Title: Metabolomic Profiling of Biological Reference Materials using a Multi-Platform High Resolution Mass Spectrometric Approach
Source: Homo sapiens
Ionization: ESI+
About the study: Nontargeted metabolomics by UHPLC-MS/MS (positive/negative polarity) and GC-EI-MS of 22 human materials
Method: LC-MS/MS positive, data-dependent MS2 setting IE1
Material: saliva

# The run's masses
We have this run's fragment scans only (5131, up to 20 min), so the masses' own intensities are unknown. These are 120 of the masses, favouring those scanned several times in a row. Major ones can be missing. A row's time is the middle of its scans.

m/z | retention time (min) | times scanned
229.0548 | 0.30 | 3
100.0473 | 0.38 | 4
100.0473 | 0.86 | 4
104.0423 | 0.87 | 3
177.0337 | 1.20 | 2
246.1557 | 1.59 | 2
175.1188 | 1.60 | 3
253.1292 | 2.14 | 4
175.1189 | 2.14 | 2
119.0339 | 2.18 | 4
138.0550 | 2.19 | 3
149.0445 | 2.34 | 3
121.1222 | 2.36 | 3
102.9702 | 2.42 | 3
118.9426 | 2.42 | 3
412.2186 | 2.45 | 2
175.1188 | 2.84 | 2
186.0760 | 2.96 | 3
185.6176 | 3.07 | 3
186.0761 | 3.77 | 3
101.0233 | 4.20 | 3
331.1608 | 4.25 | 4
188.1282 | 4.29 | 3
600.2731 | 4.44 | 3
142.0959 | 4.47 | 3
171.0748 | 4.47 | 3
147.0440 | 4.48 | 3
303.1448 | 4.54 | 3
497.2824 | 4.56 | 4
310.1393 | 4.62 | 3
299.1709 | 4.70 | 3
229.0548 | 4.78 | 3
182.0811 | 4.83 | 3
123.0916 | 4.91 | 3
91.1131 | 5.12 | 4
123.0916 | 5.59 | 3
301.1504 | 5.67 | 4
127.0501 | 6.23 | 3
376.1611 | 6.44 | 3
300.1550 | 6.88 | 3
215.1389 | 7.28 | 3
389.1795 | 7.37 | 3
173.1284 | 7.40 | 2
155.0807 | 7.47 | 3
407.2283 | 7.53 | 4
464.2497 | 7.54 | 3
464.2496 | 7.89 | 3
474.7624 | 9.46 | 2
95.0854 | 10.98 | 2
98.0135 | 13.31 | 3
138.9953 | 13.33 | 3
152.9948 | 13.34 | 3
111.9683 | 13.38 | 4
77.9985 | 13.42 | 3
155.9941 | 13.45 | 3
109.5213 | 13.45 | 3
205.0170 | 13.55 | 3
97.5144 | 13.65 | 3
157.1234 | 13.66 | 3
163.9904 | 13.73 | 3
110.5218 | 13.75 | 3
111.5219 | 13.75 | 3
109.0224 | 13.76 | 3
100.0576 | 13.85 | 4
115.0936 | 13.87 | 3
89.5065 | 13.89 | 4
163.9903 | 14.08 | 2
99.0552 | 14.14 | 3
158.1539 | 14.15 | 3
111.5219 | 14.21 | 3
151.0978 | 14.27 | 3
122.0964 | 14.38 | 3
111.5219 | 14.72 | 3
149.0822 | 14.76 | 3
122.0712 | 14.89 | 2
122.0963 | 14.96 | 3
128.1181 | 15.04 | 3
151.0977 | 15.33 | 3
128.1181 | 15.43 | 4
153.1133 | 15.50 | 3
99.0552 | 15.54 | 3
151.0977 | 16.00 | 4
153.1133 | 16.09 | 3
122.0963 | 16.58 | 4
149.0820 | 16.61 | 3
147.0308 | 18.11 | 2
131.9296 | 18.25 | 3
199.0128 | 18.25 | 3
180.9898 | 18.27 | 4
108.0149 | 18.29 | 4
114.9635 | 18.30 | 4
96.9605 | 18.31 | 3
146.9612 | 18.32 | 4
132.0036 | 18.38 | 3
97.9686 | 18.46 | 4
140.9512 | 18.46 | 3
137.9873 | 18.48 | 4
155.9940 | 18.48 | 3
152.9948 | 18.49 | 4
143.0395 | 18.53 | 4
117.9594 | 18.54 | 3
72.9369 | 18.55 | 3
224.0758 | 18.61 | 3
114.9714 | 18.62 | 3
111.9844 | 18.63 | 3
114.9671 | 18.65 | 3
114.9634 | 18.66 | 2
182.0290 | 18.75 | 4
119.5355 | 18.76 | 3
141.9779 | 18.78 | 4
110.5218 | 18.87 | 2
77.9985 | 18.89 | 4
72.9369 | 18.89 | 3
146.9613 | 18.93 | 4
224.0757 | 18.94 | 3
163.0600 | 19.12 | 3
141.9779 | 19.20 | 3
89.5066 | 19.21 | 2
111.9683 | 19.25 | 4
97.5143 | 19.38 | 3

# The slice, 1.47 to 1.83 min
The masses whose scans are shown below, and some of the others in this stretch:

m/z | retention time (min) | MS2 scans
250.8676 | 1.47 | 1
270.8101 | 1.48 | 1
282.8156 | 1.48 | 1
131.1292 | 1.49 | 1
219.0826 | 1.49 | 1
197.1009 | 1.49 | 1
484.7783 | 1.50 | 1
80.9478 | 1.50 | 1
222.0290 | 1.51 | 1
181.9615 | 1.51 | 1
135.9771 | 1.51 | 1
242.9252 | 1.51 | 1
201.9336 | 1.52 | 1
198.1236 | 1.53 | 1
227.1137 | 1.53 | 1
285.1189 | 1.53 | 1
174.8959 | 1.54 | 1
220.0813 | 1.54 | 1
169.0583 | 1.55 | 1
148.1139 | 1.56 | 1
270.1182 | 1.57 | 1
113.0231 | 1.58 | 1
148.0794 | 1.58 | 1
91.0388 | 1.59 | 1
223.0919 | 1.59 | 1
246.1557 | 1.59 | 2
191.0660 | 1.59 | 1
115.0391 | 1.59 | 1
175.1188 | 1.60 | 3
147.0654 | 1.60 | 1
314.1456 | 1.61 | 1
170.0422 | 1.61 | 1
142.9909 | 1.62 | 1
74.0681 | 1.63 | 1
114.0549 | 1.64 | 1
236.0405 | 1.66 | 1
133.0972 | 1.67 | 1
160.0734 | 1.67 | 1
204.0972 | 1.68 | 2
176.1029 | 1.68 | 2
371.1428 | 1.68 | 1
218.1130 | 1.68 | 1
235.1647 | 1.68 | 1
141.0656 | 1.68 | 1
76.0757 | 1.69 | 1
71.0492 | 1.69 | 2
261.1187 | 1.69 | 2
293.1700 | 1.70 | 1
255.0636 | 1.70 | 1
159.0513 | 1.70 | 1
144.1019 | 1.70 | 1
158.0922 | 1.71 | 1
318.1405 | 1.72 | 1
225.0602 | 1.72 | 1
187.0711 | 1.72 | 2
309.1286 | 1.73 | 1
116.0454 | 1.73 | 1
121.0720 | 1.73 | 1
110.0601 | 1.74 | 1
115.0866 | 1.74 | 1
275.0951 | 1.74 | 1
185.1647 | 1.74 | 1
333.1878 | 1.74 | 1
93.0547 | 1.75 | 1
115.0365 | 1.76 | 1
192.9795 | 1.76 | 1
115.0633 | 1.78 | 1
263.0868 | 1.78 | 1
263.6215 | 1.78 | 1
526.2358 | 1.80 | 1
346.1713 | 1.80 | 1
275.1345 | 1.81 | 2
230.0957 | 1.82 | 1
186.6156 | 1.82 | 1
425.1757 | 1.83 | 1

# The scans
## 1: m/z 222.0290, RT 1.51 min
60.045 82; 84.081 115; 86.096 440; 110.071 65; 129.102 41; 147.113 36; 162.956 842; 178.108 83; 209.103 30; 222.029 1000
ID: Likely Phosphocholine, C[N+](C)(C)CCOP(=O)([O-])O (C5H14NO4P, [M+K]+). A better scan would help confirm this. (p = 0.86).
Candidates for C5H14NO4P [M+K]+, with the chance of each: 86% Phosphocholine, C[N+](C)(C)CCOP(=O)([O-])O | 14% something else
Annotated peaks: m/z 60.045 C2H6NO+ | m/z 84.081 C5H10N+ | m/z 86.096 C5H12N+ | m/z 162.956 C2H5KO4P+ loss of C3H9N | m/z 222.029 C5H14KNO4P+ precursor

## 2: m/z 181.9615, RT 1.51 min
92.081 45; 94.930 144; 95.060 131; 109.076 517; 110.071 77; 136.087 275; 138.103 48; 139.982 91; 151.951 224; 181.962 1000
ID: Precursor loses CH2O to 151.951. No confident formula. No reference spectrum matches.

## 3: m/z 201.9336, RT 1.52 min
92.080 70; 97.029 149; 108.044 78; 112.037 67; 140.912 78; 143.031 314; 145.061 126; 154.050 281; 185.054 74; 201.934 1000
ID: No confident formula. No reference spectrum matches.

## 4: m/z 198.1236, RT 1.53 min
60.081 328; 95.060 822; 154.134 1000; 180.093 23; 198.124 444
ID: Ion formula C9H16N3O2+; adduct and structure open. (p = 1.00). Likely class: Carboxylic acids and derivatives.
Annotated peaks: m/z 60.081 C3H10N+ | m/z 95.060 C5H7N2+ | m/z 154.134 C8H16N3+ loss of CO2 | m/z 198.124 C9H16N3O2+ precursor

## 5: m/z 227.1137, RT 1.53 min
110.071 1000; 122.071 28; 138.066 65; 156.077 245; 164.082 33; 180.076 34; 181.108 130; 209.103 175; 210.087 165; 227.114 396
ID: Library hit: Carnosine; C9H14N4O3; [M+H]+; NCCC(=O)NC(Cc1c[nH]cn1)C(=O)O. Belongs to Organic acids and derivatives > Peptidomimetics.
Annotated peaks: m/z 110.071 C5H8N3+ histidine immonium | m/z 122.071 C6H8N3+ | m/z 138.066 C6H8N3O+ loss of C3H7NO2 | m/z 156.077 C6H10N3O2+ loss of C3H5NO | m/z 164.082 C8H10N3O+ loss of CH5NO2 | m/z 180.076 C8H10N3O2+ loss of CH5NO | m/z 181.108 C8H13N4O+ loss of CH2O2 | m/z 209.103 C9H13N4O2+ loss of H2O | m/z 210.087 C9H12N3O3+ loss of NH3 | m/z 227.114 C9H15N4O3+ precursor

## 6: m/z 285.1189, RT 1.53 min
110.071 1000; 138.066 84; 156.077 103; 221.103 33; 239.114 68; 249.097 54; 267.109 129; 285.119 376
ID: Level 3: related to the [M+H]+ ion of Histidylserine, NC(Cc1c[nH]cn1)C(=O)NC(CO)C(=O)O, with +C2H2O (+42.0106 Da). That gives C11H16N4O5 ([M+H]+).
Annotated peaks: m/z 110.071 C5H8N3+ | m/z 138.066 C6H8N3O+ | m/z 156.077 C6H10N3O2+ | m/z 221.103 C10H13N4O2+ loss of CH2O2 + H2O | m/z 239.114 C10H15N4O3+ loss of CH2O2 | m/z 249.097 C11H13N4O3+ loss of 2 H2O | m/z 267.109 C11H15N4O4+ loss of H2O | m/z 285.119 C11H17N4O5+ precursor

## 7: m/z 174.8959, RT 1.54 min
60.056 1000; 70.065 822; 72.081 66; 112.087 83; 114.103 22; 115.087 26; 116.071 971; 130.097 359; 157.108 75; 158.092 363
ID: No confident formula. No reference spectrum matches.

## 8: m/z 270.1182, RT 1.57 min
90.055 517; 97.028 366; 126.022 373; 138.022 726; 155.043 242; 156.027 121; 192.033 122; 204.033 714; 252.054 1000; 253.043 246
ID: Tentative composition C9H20NO8+. This ion alone may not settle the call. Much of the strong signal is not assigned to this ion.

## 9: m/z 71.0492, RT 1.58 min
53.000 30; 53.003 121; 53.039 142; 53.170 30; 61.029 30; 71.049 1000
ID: Ion formula C4H7O+; adduct and structure open.

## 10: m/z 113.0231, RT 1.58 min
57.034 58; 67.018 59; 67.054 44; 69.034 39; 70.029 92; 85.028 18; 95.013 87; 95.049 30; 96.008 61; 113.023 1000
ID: Likely formula C5H4O3 ([M+H]+, ion C5H5O3+). A better scan would help confirm this. (p = 0.89).
Candidates for C5H4O3 [M+H]+, with the chance of each: 15% 3-Furoic acid, O=C(O)c1ccoc1 | 6% 3-hydroxy-2H-pyran-2-one, O=c1occcc1O | 4% 2-Furoic acid, O=C(O)c1ccco1 | 75% something else
Annotated peaks: m/z 57.034 C3H5O+ loss of C2O2 | m/z 67.018 C4H3O+ loss of CH2O2 | m/z 69.034 C4H5O+ loss of CO2 | m/z 85.028 C4H5O2+ loss of CO | m/z 95.013 C5H3O2+ loss of H2O | m/z 113.023 C5H5O3+ precursor

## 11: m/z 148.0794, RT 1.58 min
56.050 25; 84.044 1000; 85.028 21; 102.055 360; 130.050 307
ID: Likely Glutamine, NC(=O)CCC(N)C(=O)O (C5H10N2O3, [M+H]+). (p = 0.83) Likely class: Carboxylic acids and derivatives. The selected precursor is its M+1 isotope peak.

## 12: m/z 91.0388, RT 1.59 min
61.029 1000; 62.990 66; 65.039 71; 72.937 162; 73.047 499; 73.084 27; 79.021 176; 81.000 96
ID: Likely formula C3H6O3 ([M+H]+, ion C3H7O3+). (p = 1.00).
Candidates for C3H6O3 [M+H]+, with the chance of each: 31% 3-hydroxypropionic acid, O=C(O)CCO | 8% Dihydroxyacetone, O=C(CO)CO | 61% something else
Annotated peaks: m/z 61.029 C2H5O2+ loss of CH2O

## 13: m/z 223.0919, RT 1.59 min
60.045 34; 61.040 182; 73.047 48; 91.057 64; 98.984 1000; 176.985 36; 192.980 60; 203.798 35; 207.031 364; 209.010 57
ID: Ion formula C7H15N2O6+; adduct and structure open. A better scan would help confirm this.

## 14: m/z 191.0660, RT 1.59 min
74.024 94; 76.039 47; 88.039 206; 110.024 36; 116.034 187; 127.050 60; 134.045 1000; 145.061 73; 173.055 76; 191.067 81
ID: Likely Glycyl-dl-aspartic acid, NCC(=O)NC(CC(=O)O)C(=O)O or a close isomer (C6H10N2O5, [M+H]+). (p = 0.71). Likely class: Carboxylic acids and derivatives.
Annotated peaks: m/z 74.024 C2H4NO2+ | m/z 76.039 C2H6NO2+ | m/z 88.039 C3H6NO2+ | m/z 116.034 C4H6NO3+ loss of C2H5NO2 | m/z 127.050 C5H7N2O2+ loss of CH2O2 + H2O | m/z 134.045 C4H8NO4+ loss of C2H3NO | m/z 145.061 C5H9N2O3+ loss of CH2O2 | m/z 173.055 C6H9N2O4+ loss of H2O | m/z 191.067 C6H11N2O5+ precursor

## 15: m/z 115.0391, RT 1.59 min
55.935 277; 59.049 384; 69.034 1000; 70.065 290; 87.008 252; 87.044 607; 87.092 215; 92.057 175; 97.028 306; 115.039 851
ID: Precursor loses H2O to 97.028, CO to 87.044, C2H4 to 87.008, CH2O2 to 69.034. Small ions: 97.028 C5H5O2+, 87.044 C4H7O2+, 87.008 C3H3O3+, 69.034 C4H5O+, 59.049 C3H7O+. No confident formula. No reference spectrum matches.

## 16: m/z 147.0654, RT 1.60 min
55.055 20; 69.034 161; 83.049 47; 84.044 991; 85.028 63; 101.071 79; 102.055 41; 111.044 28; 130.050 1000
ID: Ion formula C6H11O4+; adduct and structure open. Much of the strong signal is not assigned to this ion.

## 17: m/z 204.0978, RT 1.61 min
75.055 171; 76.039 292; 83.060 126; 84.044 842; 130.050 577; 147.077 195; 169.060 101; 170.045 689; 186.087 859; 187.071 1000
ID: Likely formula C7H13N3O4 ([M+H]+, ion C7H14N3O4+). (p = 0.96). Likely class: Carboxylic acids and derivatives.
Annotated peaks: m/z 75.055 C2H7N2O+ | m/z 76.039 C2H6NO2+ | m/z 83.060 C4H7N2+ | m/z 84.044 C4H6NO+ | m/z 130.050 C5H8NO3+ loss of C2H6N2O | m/z 147.077 C5H11N2O3+ loss of C2H3NO | m/z 169.060 C7H9N2O3+ loss of H2O + NH3 | m/z 186.087 C7H12N3O3+ loss of H2O | m/z 187.071 C7H11N2O4+ loss of NH3

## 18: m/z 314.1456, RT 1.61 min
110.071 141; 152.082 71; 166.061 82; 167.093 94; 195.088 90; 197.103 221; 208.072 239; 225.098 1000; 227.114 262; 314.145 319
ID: Likely CC(NC(=O)C(Cc1cnc[nH]1)NC(=O)C(N)CO)C(=O)O or a close isomer (C12H19N5O5, [M+H]+). (p = 0.71).
Annotated peaks: m/z 110.071 C5H8N3+ | m/z 152.082 C7H10N3O+ | m/z 166.061 C7H8N3O2+ | m/z 167.093 C7H11N4O+ | m/z 195.088 C8H11N4O2+ | m/z 197.103 C8H13N4O2+ | m/z 208.072 C9H10N3O3+ | m/z 225.098 C9H13N4O3+ loss of C3H7NO2 | m/z 227.114 C9H15N4O3+ loss of C3H5NO2 | m/z 314.145 C12H20N5O5+ precursor

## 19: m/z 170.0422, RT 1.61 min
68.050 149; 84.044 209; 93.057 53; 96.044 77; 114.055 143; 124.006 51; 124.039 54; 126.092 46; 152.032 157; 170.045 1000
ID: Precursor loses H2O to 152.032. Candidate ion formulas, none certain: C5H9NNaO4+ 0.57. If right, neutral C5H9NO4, [M+Na]+. Under C5H9NNaO4+: fragments: 152.032 C5H7NNaO3+, 96.044 C5H6NO+, 84.044 C4H6NO+, 68.050 C4H6N+. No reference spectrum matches.

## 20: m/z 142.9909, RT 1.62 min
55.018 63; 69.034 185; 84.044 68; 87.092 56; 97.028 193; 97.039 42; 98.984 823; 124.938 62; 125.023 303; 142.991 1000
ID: Small ions: 55.018 C3H3O+. No confident formula. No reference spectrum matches.

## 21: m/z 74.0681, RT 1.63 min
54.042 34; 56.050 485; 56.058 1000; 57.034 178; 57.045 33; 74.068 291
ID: Ion formula C4H9O+; adduct and structure open. The selected precursor is its M+1 isotope peak.

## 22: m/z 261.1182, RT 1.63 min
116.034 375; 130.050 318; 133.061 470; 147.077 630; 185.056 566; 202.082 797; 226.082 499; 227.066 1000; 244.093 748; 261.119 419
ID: Likely formula C9H16N4O5 ([M+H]+, ion C9H17N4O5+). (p = 0.99). Likely class: Carboxylic acids and derivatives.
Candidates for C9H16N4O5 [M+H]+, with the chance of each: 12% Asn-Gln, NC(=O)CCC(NC(=O)C(N)CC(N)=O)C(=O)O | 6% Glutaminyl-asparagine, NC(=O)CCC(N)C(=O)NC(CC(N)=O)C(=O)O | 82% something else
Annotated peaks: m/z 116.034 C4H6NO3+ | m/z 130.050 C5H8NO3+ | m/z 133.061 C4H9N2O3+ | m/z 147.077 C5H11N2O3+ | m/z 185.056 C7H9N2O4+ loss of C2H8N2O | m/z 202.082 C7H12N3O4+ loss of C2H5NO | m/z 226.082 C9H12N3O4+ loss of H2O + NH3 | m/z 244.093 C9H14N3O5+ loss of NH3 | m/z 261.119 C9H17N4O5+ precursor

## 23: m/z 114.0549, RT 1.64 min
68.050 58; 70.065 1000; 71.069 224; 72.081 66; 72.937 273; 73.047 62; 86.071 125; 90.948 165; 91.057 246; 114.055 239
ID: Tentative composition C5H8NO2+. This spectrum alone may not be enough to confirm it.

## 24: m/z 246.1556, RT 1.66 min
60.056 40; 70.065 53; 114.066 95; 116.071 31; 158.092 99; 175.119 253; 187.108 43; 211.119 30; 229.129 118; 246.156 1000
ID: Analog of C4:0 N-Acyl Arginine (CCCC(=O)NC(CCCN=C(N)N)C(=O)O); mass difference +0.9952, +N -CH. That gives C9H19N5O3 ([M+H]+). The formula is firmer than the structure.
Annotated peaks: m/z 70.065 C4H8N+ | m/z 114.066 C4H8N3O+ | m/z 158.092 C6H12N3O2+ loss of C3H8N2O | m/z 175.119 C6H15N4O2+ loss of C3H5NO | m/z 187.108 C8H15N2O3+ loss of CH5N3 | m/z 211.119 C9H15N4O2+ loss of H2O + NH3 | m/z 229.129 C9H17N4O3+ loss of NH3 | m/z 246.156 C9H20N5O3+ precursor

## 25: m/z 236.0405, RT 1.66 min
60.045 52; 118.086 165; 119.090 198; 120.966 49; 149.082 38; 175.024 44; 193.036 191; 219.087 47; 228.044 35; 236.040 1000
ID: Ion formula C6H12KN3NaO3+; adduct and structure open. This ion alone may not settle the call. (p = 0.91).
Annotated peaks: m/z 60.045 C2H6NO+ | m/z 118.086 C5H12NO2+ | m/z 175.024 C5H9KN2NaO+ loss of CH3NO2 | m/z 193.036 C5H11KN2NaO2+ loss of HNCO | m/z 236.040 C6H12KN3NaO3+ precursor

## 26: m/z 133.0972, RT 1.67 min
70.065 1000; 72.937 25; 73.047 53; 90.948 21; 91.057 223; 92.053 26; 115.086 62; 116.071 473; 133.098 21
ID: Likely Ornithine, NCCCC(N)C(=O)O (C5H12N2O2, [M+H]+). (p = 0.81). Likely class: Carboxylic acids and derivatives.
Candidates for C5H12N2O2 [M+H]+, with the chance of each: 81% Ornithine, NCCCC(N)C(=O)O | 19% something else
Annotated peaks: m/z 70.065 C4H8N+ loss of CH5NO2 | m/z 115.086 C5H11N2O+ loss of H2O | m/z 116.071 C5H10NO2+ loss of NH3 | m/z 133.098 C5H13N2O2+ precursor

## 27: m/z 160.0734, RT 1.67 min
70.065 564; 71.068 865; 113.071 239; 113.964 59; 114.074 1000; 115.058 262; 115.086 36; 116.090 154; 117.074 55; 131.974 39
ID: Small ions: 113.071 C5H9N2O+, 70.065 C4H8N+. Often a marker: 70.065 (proline immonium); isomers are possible. No confident formula. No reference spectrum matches.

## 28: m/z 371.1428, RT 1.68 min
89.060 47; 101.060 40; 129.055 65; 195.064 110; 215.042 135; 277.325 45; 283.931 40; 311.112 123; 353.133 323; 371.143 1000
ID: Precursor loses H2O to 353.133. Small ions: 129.055 C6H9O3+, 101.060 C5H9O2+, 89.060 C4H9O2+. No confident formula. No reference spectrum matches.

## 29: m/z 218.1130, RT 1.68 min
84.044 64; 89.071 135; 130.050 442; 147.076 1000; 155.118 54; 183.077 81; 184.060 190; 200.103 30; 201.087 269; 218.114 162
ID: Tentatively Alanyl-l-glutamine, CC(N)C(=O)NC(CCC(N)=O)C(=O)O or a related isomer (C8H15N3O4, [M+H]+). (p = 0.64). Likely class: Carboxylic acids and derivatives.
Annotated peaks: m/z 84.044 C4H6NO+ | m/z 89.071 C3H9N2O+ | m/z 130.050 C5H8NO3+ loss of C3H8N2O | m/z 147.076 C5H11N2O3+ loss of C3H5NO | m/z 183.077 C8H11N2O3+ loss of H2O + NH3 | m/z 201.087 C8H13N2O4+ loss of NH3 | m/z 218.114 C8H16N3O4+ precursor

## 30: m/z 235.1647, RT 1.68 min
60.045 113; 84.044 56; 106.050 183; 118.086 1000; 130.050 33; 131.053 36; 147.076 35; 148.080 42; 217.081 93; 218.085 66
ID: Ion formula C10H23N2O4+; adduct and structure open. (p = 0.96).
Annotated peaks: m/z 60.045 C2H6NO+ | m/z 84.044 C4H6NO+ | m/z 106.050 C3H8NO3+ | m/z 118.086 C5H12NO2+

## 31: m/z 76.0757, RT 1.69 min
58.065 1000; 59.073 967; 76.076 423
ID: Likely Trimethylamine N-oxide, C[N+](C)(C)[O-] (C3H9NO, [M+H]+). (p = 0.90). Likely class: Organonitrogen compounds.
Candidates for C3H9NO [M+H]+, with the chance of each: 90% Trimethylamine N-oxide, C[N+](C)(C)[O-] | 10% something else
Annotated peaks: m/z 58.065 C3H8N+ loss of H2O | m/z 76.076 C3H10NO+ precursor

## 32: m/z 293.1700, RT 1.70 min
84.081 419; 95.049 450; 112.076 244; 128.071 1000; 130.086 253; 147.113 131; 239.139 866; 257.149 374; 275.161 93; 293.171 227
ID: Likely formula C12H24N2O6 ([M+H]+, ion C12H25N2O6+). (p = 0.99).
Candidates for C12H24N2O6 [M+H]+, with the chance of each: 7% NC(CCCCNCC(=O)C(O)CC(O)CO)C(=O)O (in silico) | 4% NC(CCCCNCC(=O)CC(O)C(O)CO)C(=O)O (in silico) | 89% something else
Annotated peaks: m/z 84.081 C5H10N+ | m/z 95.049 C6H7O+ | m/z 112.076 C6H10NO+ | m/z 128.071 C6H10NO2+ | m/z 130.086 C6H12NO2+ | m/z 147.113 C6H15N2O2+ | m/z 239.139 C12H19N2O3+ loss of 3 H2O | m/z 257.149 C12H21N2O4+ loss of 2 H2O | m/z 275.161 C12H23N2O5+ loss of H2O | m/z 293.171 C12H25N2O6+ precursor

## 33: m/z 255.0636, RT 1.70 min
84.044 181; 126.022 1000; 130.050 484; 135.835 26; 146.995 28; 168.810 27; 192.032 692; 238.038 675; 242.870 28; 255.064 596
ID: Likely Glutaurine, NC(CCC(=O)NCCS(=O)(=O)O)C(=O)O (C7H14N2O6S, [M+H]+). (p = 0.81). Likely class: Carboxylic acids and derivatives.
Candidates for C7H14N2O6S [M+H]+, with the chance of each: 81% Glutaurine, NC(CCC(=O)NCCS(=O)(=O)O)C(=O)O | 19% something else
Annotated peaks: m/z 84.044 C4H6NO+ | m/z 126.022 C2H8NO3S+ | m/z 130.050 C5H8NO3+ | m/z 192.032 C6H10NO4S+ loss of CH5NO2 | m/z 238.038 C7H12NO6S+ loss of NH3 | m/z 255.064 C7H15N2O6S+ precursor

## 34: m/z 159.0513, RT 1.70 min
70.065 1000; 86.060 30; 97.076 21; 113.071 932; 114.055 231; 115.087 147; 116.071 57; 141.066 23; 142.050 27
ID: Likely formula C4H6N4O3 ([M+H]+, ion C4H7N4O3+). Much of the strong signal is not assigned to this ion.

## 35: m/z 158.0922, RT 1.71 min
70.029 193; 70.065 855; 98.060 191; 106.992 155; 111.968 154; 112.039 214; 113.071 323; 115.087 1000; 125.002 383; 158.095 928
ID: Precursor loses HNCO to 115.087, CH3NO to 113.071. Small ions: 115.087 C5H11N2O+, 113.071 C5H9N2O+, 112.039 C5H6NO2+, 98.060 C5H8NO+, 70.065 C4H8N+, 70.029 C3H4NO+. Often a marker: 70.065 (proline immonium); isomers are possible. No confident formula. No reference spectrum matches.

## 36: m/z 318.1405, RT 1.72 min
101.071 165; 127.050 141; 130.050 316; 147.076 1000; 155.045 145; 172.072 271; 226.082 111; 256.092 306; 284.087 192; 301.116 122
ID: Likely Gly-Asn-Gln, NCC(=O)NC(CC(N)=O)C(=O)NC(CCC(N)=O)C(=O)O or a close isomer (C11H19N5O6, [M+H]+). (p = 0.70). Likely class: Polypeptides.
Annotated peaks: m/z 101.071 C4H9N2O+ | m/z 127.050 C5H7N2O2+ | m/z 130.050 C5H8NO3+ | m/z 147.076 C5H11N2O3+ | m/z 155.045 C6H7N2O3+ | m/z 172.072 C6H10N3O3+ | m/z 226.082 C9H12N3O4+ loss of C2H8N2O2 | m/z 256.092 C10H14N3O5+ loss of CH6N2O

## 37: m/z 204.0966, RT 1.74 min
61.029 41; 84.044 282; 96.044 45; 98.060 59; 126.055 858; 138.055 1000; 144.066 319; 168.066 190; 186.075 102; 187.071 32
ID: Likely formula C7H13N3O4 ([M+H]+, ion C7H14N3O4+). (p = 0.77).
Annotated peaks: m/z 61.029 C2H5O2+ | m/z 84.044 C4H6NO+ | m/z 96.044 C5H6NO+ | m/z 98.060 C5H8NO+ | m/z 126.055 C6H8NO2+ loss of CH6N2O2 | m/z 144.066 C6H10NO3+ loss of CH4N2O

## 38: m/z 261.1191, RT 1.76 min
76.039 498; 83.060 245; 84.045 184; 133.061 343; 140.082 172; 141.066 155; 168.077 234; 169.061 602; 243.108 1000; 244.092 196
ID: Tentatively Gln-Gly-Gly, NC(=O)CCC(N)C(=O)NCC(=O)NCC(=O)O or a related isomer (C9H16N4O5, [M+H]+). (p = 0.54). Likely class: Carboxylic acids and derivatives.
Annotated peaks: m/z 76.039 C2H6NO2+ | m/z 83.060 C4H7N2+ | m/z 84.045 C4H6NO+ | m/z 133.061 C4H9N2O3+ | m/z 140.082 C6H10N3O+ | m/z 141.066 C6H9N2O2+ | m/z 168.077 C7H10N3O2+ loss of C2H7NO3 | m/z 169.061 C7H9N2O3+ loss of C2H8N2O2 | m/z 243.108 C9H15N4O4+ loss of H2O | m/z 244.092 C9H14N3O5+ loss of NH3

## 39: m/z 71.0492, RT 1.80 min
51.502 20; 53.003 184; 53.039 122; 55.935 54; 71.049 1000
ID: Tentative composition C4H7O+.

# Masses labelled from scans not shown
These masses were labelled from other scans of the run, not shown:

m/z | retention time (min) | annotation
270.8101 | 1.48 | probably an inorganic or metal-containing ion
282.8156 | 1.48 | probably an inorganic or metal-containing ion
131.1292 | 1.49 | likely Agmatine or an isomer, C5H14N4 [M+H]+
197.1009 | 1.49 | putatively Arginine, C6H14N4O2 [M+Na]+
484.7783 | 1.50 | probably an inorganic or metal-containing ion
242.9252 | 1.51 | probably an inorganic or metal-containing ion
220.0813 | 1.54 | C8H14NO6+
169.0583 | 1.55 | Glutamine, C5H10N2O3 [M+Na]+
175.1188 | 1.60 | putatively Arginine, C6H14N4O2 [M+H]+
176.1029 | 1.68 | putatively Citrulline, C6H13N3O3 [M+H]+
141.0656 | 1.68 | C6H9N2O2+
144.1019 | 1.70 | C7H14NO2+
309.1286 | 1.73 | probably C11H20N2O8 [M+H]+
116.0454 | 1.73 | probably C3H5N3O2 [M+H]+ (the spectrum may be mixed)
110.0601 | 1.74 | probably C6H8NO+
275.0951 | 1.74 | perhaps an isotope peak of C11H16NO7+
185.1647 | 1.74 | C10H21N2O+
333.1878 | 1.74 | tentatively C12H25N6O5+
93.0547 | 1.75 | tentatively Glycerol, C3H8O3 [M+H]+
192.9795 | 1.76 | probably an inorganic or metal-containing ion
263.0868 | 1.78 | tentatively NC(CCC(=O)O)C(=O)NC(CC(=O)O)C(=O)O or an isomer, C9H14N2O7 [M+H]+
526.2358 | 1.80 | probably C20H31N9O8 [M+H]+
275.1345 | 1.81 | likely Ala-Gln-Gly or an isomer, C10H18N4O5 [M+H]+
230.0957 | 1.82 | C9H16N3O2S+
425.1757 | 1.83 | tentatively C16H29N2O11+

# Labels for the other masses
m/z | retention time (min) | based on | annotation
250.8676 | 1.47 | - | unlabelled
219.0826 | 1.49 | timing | probably [M+2Na-H]+ of the molecule that gives 197.1009 (putatively Arginine)
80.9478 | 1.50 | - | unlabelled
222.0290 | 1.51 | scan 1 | likely Phosphocholine, C5H14NO4P [M+K]+
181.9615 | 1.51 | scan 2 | unlabelled
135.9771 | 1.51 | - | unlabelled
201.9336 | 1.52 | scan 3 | unlabelled
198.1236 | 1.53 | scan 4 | C9H16N3O2+
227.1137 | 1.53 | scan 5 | putatively Carnosine, C9H14N4O3 [M+H]+
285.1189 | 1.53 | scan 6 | probably C11H16N4O5 [M+H]+
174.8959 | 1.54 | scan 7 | unlabelled
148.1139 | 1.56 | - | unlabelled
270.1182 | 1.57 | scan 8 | tentatively C9H20NO8+ (the spectrum may be mixed)
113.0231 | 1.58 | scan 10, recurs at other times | probably C5H4O3 [M+H]+ (perhaps background, or a peak's tail)
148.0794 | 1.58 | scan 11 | perhaps an isotope peak of C5H11N2O3+
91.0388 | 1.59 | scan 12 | probably C3H6O3 [M+H]+
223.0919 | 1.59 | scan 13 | probably C7H15N2O6+
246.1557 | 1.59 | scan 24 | probably C9H19N5O3 [M+H]+
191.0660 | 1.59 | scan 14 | likely Glycyl-dl-aspartic acid or an isomer, C6H10N2O5 [M+H]+
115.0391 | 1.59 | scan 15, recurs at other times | unlabelled (perhaps background, or a peak's tail)
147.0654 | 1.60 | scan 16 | probably C6H11O4+ (the spectrum may be mixed)
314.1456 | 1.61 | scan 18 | likely CC(NC(=O)C(Cc1cnc[nH]1)NC(=O)C(N)CO)C(=O)O or an isomer, C12H19N5O5 [M+H]+
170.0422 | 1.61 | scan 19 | unlabelled
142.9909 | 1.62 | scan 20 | unlabelled
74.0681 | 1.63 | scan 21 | perhaps an isotope peak of C4H9O+
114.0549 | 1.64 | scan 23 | tentatively C5H8NO2+
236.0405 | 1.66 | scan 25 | probably C6H12KN3NaO3+
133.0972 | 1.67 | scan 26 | likely Ornithine, C5H12N2O2 [M+H]+
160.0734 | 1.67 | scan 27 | unlabelled
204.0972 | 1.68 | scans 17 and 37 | probably C7H13N3O4 [M+H]+
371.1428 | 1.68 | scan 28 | unlabelled
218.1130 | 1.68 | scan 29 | tentatively Alanyl-l-glutamine or an isomer, C8H15N3O4 [M+H]+
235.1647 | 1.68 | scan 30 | C10H23N2O4+
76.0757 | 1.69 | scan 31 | likely Trimethylamine N-oxide, C3H9NO [M+H]+
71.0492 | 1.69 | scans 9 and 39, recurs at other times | probably C4H7O+ (perhaps background, or a peak's tail)
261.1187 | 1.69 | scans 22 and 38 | tentatively Gln-Gly-Gly or an isomer, C9H16N4O5 [M+H]+
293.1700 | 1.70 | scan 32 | probably C12H24N2O6 [M+H]+
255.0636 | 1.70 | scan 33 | likely Glutaurine, C7H14N2O6S [M+H]+
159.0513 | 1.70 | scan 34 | probably C4H6N4O3 [M+H]+ (the spectrum may be mixed)
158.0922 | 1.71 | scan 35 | unlabelled
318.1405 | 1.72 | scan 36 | likely Gly-Asn-Gln or an isomer, C11H19N5O6 [M+H]+
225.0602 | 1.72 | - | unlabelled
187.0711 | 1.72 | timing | probably [M+H-NH3]+ of the molecule that gives 204.0972 (C7H13N3O4)
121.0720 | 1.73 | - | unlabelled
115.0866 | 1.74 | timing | probably [M+H-H2O]+ of the molecule that gives 133.0972 (likely Ornithine)
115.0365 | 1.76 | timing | probably [M+Na]+ of the molecule that gives 93.0547 (tentatively Glycerol)
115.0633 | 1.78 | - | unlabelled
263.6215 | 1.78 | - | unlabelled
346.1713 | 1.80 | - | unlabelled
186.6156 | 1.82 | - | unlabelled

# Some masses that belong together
- At 1.49 min, 2 masses probably come from one molecule, putatively Arginine (C6H14N4O2): 197.1009 [M+Na]+ and 219.0826 [M+2Na-H]+.
- At 1.67 min, 2 masses probably come from one molecule, likely Ornithine (C5H12N2O2): 133.0972 [M+H]+ and 115.0866 [M+H-H2O]+.
- At 1.68 min, 2 masses probably come from one molecule, C7H13N3O4: 204.0972 [M+H]+ and 187.0711 [M+H-NH3]+.
- At 1.75 min, 2 masses probably come from one molecule, tentatively Glycerol (C3H8O3): 93.0547 [M+H]+ and 115.0365 [M+Na]+.